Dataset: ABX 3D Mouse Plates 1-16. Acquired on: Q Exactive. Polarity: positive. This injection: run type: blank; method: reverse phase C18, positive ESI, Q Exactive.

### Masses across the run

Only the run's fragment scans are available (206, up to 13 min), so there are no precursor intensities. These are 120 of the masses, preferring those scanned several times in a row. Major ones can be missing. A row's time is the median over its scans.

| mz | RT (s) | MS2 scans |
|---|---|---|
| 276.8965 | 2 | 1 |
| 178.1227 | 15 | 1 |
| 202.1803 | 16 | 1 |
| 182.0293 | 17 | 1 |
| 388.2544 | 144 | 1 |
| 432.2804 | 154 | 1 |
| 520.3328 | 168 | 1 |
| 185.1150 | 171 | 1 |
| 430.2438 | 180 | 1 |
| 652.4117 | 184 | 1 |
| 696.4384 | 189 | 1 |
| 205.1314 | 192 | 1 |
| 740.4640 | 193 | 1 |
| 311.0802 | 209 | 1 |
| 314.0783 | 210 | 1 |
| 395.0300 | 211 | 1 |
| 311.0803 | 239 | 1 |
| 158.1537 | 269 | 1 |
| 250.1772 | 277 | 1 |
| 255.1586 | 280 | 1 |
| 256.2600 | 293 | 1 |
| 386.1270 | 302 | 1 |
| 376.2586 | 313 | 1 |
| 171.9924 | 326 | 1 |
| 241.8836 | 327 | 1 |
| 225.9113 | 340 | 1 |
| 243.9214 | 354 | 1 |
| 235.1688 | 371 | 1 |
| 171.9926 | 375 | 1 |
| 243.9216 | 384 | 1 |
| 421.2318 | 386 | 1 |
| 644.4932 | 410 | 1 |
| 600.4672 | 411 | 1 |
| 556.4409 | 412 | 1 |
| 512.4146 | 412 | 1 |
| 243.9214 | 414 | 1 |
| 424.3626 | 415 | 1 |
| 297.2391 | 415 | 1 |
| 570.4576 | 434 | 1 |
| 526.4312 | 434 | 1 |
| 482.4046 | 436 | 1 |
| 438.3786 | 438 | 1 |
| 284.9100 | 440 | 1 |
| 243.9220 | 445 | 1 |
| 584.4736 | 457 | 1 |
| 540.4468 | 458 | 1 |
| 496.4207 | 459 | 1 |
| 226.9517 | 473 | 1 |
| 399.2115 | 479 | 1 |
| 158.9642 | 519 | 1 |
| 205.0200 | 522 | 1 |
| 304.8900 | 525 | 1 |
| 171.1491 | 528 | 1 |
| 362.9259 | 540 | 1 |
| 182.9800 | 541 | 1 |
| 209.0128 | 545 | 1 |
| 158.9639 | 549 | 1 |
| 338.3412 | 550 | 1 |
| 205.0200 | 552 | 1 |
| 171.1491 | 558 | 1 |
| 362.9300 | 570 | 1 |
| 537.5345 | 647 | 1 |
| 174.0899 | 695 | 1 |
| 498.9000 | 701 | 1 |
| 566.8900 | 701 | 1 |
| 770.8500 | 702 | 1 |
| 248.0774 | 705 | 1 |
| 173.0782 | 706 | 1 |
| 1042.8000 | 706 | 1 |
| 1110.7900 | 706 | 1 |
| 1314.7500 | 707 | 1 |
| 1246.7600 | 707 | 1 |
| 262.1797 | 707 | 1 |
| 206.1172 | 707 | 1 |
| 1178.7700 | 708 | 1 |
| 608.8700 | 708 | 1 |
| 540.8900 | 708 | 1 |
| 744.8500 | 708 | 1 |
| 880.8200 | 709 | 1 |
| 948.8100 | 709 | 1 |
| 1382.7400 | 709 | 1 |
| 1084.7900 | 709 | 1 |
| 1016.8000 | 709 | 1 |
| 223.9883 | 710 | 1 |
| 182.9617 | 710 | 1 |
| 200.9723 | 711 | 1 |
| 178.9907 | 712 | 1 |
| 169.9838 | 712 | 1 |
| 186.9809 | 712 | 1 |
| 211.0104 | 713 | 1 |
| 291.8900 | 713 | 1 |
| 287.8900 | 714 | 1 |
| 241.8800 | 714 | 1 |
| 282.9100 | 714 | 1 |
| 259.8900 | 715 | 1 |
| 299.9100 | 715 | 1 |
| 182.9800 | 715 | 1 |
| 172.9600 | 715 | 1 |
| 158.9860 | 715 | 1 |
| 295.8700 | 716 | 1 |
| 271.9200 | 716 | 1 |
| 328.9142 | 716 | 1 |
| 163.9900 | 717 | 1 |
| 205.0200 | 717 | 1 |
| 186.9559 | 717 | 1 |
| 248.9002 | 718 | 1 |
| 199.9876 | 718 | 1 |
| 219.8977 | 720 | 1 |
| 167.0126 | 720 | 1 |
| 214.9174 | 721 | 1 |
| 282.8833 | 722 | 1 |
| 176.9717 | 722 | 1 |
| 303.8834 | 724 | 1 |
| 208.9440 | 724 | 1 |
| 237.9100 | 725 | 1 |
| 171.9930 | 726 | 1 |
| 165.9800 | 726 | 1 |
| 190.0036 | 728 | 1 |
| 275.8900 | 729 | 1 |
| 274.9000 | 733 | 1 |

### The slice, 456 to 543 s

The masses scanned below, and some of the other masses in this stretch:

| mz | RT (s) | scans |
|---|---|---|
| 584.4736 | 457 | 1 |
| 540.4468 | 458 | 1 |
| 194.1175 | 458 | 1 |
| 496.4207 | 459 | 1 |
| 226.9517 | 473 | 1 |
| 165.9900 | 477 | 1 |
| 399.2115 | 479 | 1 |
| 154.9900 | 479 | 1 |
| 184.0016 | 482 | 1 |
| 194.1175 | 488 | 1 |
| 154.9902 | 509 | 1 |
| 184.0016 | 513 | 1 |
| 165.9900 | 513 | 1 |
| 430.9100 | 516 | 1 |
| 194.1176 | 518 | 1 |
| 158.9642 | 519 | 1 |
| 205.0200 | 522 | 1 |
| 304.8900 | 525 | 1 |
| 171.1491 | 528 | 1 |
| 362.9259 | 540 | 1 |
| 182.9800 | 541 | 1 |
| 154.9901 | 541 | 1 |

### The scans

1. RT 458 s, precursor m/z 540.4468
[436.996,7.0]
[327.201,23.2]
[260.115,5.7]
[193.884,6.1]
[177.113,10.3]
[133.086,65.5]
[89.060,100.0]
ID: Tentatively CCCCCCCCCCCCCCOCCOCCOCCOCCOCCOCCOCCO or a related isomer (C28H58O8, [M+NH4]+). Estimated probability 0.60. Likely class: Organooxygen compounds.
Peaks:
  327.201 C14H31O8+

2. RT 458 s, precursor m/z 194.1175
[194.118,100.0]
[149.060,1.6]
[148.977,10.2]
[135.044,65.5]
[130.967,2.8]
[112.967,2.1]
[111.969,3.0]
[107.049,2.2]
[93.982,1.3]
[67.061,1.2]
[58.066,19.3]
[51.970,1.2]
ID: [M]+ of C11H16NO2; best candidate, uncertain: (4-carboxyphenyl)methyl-trimethylazanium, C[N+](C)(C)Cc1ccc(C(=O)O)cc1. Estimated probability 0.57.
Candidates for C11H16NO2 [M]+, with the chance of each:
  (4-carboxyphenyl)methyl-trimethylazanium, C[N+](C)(C)Cc1ccc(C(=O)O)cc1 (57%)
  (3-carboxyphenyl)methyl-trimethylazanium, C[N+](C)(C)Cc1cccc(C(=O)O)c1 (6%)
  not listed (37%)
Peaks:
  58.066 C3H8N+ (loss of C8H8O2)
  135.044 C8H7O2+ (loss of C3H9N)
  194.118 C11H16NO2+ (precursor)

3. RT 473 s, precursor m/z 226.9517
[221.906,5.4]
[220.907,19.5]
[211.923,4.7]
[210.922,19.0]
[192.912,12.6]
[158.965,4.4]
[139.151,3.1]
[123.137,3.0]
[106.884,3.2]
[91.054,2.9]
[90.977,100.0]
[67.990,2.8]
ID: Likely salt cluster ion. Estimated probability 0.65.

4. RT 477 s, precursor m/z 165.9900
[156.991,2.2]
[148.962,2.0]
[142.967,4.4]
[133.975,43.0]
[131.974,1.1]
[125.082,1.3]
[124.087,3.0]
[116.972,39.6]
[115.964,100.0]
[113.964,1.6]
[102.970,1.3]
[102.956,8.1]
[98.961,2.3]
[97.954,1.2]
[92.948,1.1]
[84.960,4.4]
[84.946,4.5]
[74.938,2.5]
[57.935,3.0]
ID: Likely inorganic or metal-containing ion. Estimated probability 0.80.

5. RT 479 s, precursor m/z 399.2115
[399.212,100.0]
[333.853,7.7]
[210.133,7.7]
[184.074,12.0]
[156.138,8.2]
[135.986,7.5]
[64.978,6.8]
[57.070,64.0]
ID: No confident match or formula.

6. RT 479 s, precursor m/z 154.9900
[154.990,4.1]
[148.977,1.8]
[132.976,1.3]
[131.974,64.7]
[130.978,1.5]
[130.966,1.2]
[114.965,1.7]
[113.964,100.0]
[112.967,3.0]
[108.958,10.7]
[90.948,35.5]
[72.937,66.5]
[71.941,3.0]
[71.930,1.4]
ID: Likely inorganic or metal-containing ion. Estimated probability 0.80.

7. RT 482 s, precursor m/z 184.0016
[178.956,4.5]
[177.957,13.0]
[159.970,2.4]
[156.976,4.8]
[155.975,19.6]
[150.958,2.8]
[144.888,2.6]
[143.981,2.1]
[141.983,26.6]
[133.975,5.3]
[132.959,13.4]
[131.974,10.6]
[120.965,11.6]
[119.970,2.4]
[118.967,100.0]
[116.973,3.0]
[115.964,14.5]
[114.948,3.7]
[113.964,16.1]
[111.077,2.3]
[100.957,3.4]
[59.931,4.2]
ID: Likely inorganic or metal-containing ion. Estimated probability 0.80.

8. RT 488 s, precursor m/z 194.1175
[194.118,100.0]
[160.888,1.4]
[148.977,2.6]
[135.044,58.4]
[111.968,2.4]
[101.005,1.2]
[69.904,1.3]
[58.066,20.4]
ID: [M]+ of C11H16NO2; best candidate, uncertain: (4-carboxyphenyl)methyl-trimethylazanium, C[N+](C)(C)Cc1ccc(C(=O)O)cc1. Estimated probability 0.58.
Candidates for C11H16NO2 [M]+, with the chance of each:
  (4-carboxyphenyl)methyl-trimethylazanium, C[N+](C)(C)Cc1ccc(C(=O)O)cc1 (58%)
  (3-carboxyphenyl)methyl-trimethylazanium, C[N+](C)(C)Cc1cccc(C(=O)O)c1 (6%)
  not listed (36%)
Peaks:
  58.066 C3H8N+ (loss of C8H8O2)
  135.044 C8H7O2+ (loss of C3H9N)
  194.118 C11H16NO2+ (precursor)

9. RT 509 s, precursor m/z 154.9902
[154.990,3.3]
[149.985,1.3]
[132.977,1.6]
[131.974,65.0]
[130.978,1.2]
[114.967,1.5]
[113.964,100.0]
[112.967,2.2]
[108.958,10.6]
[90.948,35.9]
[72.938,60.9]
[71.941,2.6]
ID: Likely inorganic or metal-containing ion. Estimated probability 0.80.

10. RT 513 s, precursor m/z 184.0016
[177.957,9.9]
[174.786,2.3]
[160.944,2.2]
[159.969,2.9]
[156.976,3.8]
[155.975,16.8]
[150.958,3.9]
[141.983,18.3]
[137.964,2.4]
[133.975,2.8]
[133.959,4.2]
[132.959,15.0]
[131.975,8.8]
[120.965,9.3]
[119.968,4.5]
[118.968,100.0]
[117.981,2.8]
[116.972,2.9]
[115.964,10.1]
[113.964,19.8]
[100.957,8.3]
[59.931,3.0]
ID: Likely inorganic or metal-containing ion. Estimated probability 0.80.

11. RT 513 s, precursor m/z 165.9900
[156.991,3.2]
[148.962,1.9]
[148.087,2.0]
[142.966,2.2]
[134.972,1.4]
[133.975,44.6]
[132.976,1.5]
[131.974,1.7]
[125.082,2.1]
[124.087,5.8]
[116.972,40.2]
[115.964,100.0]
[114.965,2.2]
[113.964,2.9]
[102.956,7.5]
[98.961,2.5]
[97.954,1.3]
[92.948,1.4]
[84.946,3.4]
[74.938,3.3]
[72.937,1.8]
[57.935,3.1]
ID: Likely inorganic or metal-containing ion. Estimated probability 0.80.

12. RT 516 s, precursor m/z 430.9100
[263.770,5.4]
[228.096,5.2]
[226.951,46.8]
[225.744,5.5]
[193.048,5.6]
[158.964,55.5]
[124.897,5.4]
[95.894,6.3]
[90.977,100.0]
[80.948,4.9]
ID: Likely salt cluster ion. Estimated probability 0.80.

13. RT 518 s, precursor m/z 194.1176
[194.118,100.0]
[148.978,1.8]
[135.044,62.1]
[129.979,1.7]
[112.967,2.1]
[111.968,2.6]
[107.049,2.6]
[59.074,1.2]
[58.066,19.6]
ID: [M]+ of C11H16NO2; best candidate, uncertain: (4-carboxyphenyl)methyl-trimethylazanium, C[N+](C)(C)Cc1ccc(C(=O)O)cc1. Estimated probability 0.58.
Candidates for C11H16NO2 [M]+, with the chance of each:
  (4-carboxyphenyl)methyl-trimethylazanium, C[N+](C)(C)Cc1ccc(C(=O)O)cc1 (58%)
  (3-carboxyphenyl)methyl-trimethylazanium, C[N+](C)(C)Cc1cccc(C(=O)O)c1 (6%)
  not listed (36%)
Peaks:
  58.066 C3H8N+ (loss of C8H8O2)
  107.049 C7H7O+ (loss of C4H9NO)
  135.044 C8H7O2+ (loss of C3H9N)
  194.118 C11H16NO2+ (precursor)

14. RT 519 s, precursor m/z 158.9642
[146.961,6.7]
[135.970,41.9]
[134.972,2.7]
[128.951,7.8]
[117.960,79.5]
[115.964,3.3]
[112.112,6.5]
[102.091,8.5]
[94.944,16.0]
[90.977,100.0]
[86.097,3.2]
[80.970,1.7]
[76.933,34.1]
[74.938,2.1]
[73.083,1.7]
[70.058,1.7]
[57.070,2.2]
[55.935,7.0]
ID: Likely salt cluster ion. Estimated probability 0.80.

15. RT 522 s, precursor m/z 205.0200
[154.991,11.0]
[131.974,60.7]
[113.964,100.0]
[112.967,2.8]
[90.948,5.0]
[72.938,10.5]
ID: Likely inorganic or metal-containing ion. Estimated probability 0.80.

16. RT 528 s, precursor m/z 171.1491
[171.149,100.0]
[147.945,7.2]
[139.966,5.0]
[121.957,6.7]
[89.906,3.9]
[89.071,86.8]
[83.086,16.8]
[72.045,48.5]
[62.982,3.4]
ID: Likely formula C9H18N2O ([M+H]+, ion C9H19N2O+). Estimated probability 0.89.
Candidates for C9H18N2O [M+H]+, with the chance of each:
  3-Cyclohexyl-1,1-dimethylurea, CN(C)C(=O)NC1CCCCC1 (27%)
  not listed (73%)
Peaks:
  72.045 C3H6NO+ (loss of C6H13N)
  83.086 C6H11+ (loss of C3H8N2O)
  89.071 C3H9N2O+ (loss of C6H10)
  171.149 C9H19N2O+ (precursor)

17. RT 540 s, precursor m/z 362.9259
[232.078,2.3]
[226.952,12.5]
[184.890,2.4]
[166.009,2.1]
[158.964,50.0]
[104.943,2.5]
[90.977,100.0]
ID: Likely salt cluster ion. Estimated probability 0.94.

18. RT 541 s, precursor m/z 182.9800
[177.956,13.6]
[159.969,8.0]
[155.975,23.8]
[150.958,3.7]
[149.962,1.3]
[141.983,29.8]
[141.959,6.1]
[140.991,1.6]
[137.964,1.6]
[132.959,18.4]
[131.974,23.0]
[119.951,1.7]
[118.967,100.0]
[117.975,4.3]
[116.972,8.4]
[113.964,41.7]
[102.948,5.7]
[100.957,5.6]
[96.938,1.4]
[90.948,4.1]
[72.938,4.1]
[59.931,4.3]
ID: Likely inorganic or metal-containing ion. Estimated probability 0.80.

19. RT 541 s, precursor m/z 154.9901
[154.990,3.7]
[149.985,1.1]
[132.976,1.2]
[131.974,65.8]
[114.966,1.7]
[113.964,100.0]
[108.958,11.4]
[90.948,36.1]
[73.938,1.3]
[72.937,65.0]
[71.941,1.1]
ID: Likely inorganic or metal-containing ion. Estimated probability 0.80.

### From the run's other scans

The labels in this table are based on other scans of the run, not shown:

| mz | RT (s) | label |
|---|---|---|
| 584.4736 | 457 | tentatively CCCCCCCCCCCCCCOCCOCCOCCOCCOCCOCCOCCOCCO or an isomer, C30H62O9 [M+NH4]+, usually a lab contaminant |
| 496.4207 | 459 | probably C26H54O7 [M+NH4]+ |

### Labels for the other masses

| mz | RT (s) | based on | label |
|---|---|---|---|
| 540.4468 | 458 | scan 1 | tentatively CCCCCCCCCCCCCCOCCOCCOCCOCCOCCOCCOCCO or an isomer, C28H58O8 [M+NH4]+, usually a lab contaminant |
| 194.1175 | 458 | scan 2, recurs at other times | tentatively (4-carboxyphenyl)methyl-trimethylazanium, C11H16NO2 [M]+, usually a lab contaminant (perhaps background, or a peak's tail) |
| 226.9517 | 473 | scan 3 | probably a salt cluster ion |
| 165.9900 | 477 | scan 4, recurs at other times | probably an inorganic or metal-containing ion (perhaps background, or a peak's tail) |
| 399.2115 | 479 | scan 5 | unlabelled |
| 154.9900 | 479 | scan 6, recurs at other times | probably an inorganic or metal-containing ion (perhaps background, or a peak's tail) |
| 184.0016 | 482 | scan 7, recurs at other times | probably an inorganic or metal-containing ion (perhaps background, or a peak's tail) |
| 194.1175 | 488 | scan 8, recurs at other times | tentatively (4-carboxyphenyl)methyl-trimethylazanium, C11H16NO2 [M]+, usually a lab contaminant (perhaps background, or a peak's tail) |
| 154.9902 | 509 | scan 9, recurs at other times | probably an inorganic or metal-containing ion (perhaps background, or a peak's tail) |
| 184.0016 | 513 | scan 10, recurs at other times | probably an inorganic or metal-containing ion (perhaps background, or a peak's tail) |
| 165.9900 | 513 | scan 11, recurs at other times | probably an inorganic or metal-containing ion (perhaps background, or a peak's tail) |
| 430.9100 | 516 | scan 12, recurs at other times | probably a salt cluster ion (perhaps background, or a peak's tail) |
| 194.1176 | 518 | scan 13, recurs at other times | tentatively (4-carboxyphenyl)methyl-trimethylazanium, C11H16NO2 [M]+, usually a lab contaminant (perhaps background, or a peak's tail) |
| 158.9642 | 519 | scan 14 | probably a salt cluster ion |
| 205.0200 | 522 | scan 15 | probably an inorganic or metal-containing ion |
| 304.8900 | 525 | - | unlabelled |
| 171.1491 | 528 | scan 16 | probably C9H18N2O [M+H]+ |
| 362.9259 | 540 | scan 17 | probably a salt cluster ion |
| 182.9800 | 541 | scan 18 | probably an inorganic or metal-containing ion |
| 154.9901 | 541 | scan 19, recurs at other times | probably an inorganic or metal-containing ion (perhaps background, or a peak's tail) |